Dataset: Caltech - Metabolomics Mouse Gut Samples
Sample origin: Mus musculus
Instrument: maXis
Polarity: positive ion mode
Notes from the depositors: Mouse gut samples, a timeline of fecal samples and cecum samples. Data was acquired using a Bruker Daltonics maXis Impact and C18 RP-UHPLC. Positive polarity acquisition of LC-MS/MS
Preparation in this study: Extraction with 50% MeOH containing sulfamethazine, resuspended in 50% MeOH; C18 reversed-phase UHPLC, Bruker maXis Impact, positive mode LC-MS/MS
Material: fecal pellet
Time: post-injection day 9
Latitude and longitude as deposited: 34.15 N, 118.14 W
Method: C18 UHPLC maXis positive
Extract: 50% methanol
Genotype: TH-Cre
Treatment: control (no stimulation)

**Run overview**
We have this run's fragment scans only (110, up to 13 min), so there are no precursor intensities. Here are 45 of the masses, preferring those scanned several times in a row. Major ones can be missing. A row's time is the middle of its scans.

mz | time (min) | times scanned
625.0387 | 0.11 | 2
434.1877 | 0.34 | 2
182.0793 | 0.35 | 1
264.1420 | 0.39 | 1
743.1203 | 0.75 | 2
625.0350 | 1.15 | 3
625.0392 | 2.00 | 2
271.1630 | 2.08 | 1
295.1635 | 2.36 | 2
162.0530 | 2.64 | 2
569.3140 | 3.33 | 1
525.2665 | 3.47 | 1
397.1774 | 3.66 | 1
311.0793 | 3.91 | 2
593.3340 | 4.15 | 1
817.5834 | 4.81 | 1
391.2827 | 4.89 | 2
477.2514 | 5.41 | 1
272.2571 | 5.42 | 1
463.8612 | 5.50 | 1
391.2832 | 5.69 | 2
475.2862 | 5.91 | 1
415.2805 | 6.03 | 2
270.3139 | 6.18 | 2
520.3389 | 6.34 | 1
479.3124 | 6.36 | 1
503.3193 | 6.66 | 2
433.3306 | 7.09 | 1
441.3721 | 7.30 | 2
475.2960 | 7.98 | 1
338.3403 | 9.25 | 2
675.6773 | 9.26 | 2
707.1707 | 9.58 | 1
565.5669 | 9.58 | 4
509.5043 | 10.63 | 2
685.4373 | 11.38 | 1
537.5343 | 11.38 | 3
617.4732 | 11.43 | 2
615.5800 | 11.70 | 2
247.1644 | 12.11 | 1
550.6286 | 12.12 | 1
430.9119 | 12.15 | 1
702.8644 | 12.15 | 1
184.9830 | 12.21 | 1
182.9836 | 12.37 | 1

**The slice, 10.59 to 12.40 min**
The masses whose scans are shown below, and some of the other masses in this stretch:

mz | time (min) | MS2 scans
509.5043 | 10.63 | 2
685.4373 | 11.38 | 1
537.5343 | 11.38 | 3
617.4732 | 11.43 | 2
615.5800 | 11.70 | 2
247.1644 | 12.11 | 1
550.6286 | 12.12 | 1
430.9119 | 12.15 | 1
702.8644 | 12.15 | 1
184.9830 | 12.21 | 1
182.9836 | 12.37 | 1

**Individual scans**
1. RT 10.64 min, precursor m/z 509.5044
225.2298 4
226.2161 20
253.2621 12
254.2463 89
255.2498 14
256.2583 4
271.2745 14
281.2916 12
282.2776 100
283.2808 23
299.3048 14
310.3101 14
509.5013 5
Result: [M+H]+ of C32H64N2O2; a weak lead is N-[2-(tetradecanoylamino)ethyl]hexadecanamide, CCCCCCCCCCCCCCCC(=O)NCCNC(=O)CCCCCCCCCCCCC or something close to it. (p = 0.50). Likely class: Fatty Acyls.
Assigned peaks:
  225.2298 = C14H29N2+
  253.2621 = C16H33N2+
  254.2463 = C16H32NO+
  281.2916 = C18H37N2+
  282.2776 = C18H36NO+
  509.5013 = precursor

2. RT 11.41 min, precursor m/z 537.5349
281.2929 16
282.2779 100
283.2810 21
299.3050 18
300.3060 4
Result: [M+H]+ of C34H68N2O2; a weak lead is N-[2-(hexadecanoylamino)ethyl]hexadecanamide, CCCCCCCCCCCCCCCC(=O)NCCNC(=O)CCCCCCCCCCCCCCC or something close to it. (p = 0.68). Likely class: Fatty Acyls.
Assigned peaks:
  281.2929 = C18H37N2+
  282.2779 = C18H36NO+

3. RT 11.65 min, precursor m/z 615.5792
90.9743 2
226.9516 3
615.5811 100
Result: Likely inorganic or metal-containing ion. This scan alone may not settle the call. (p = 0.78)

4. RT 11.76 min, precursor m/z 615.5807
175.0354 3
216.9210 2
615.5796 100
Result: Likely inorganic or metal-containing ion. This scan alone may not settle the call. (p = 0.77)

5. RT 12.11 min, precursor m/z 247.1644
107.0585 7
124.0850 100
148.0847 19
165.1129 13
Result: Tentative composition C12H19N6+. (p = 0.74).
Assigned peaks:
  107.0585 = C6H7N2+
  124.0850 = C6H10N3+
  148.0847 = C8H10N3+ (loss of C4H9N3)

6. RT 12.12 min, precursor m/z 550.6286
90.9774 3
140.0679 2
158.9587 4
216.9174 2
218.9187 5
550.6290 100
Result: Likely inorganic or metal-containing ion. (p = 0.80)

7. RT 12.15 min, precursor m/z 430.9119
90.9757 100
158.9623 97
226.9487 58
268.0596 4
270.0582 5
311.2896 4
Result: Likely salt cluster ion. (p = 0.84)

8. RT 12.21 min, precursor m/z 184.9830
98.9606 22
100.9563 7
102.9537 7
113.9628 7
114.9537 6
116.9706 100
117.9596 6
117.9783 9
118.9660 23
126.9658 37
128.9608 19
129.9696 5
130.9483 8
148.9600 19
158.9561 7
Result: Likely inorganic or metal-containing ion. (p = 0.80)

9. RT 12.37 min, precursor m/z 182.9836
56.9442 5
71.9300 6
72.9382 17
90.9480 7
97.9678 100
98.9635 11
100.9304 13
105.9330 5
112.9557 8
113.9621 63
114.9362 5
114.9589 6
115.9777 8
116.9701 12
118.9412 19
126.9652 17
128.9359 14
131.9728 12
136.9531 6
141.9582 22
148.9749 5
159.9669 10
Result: Likely inorganic or metal-containing ion. (p = 0.80)

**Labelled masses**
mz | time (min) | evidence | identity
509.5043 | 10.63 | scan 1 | tentatively N-[2-(tetradecanoylamino)ethyl]hexadecanamide or an isomer, C32H64N2O2 [M+H]+, usually a lab contaminant
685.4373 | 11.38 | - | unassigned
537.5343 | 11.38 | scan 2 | tentatively N-[2-(hexadecanoylamino)ethyl]hexadecanamide or an isomer, C34H68N2O2 [M+H]+, usually a lab contaminant
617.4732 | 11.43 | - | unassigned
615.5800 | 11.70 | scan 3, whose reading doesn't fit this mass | unassigned
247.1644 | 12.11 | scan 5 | tentatively C12H19N6+
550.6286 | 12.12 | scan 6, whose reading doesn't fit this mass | unassigned
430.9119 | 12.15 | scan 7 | probably a salt cluster ion
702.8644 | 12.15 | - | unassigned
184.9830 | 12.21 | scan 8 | probably an inorganic or metal-containing ion
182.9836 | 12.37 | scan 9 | probably an inorganic or metal-containing ion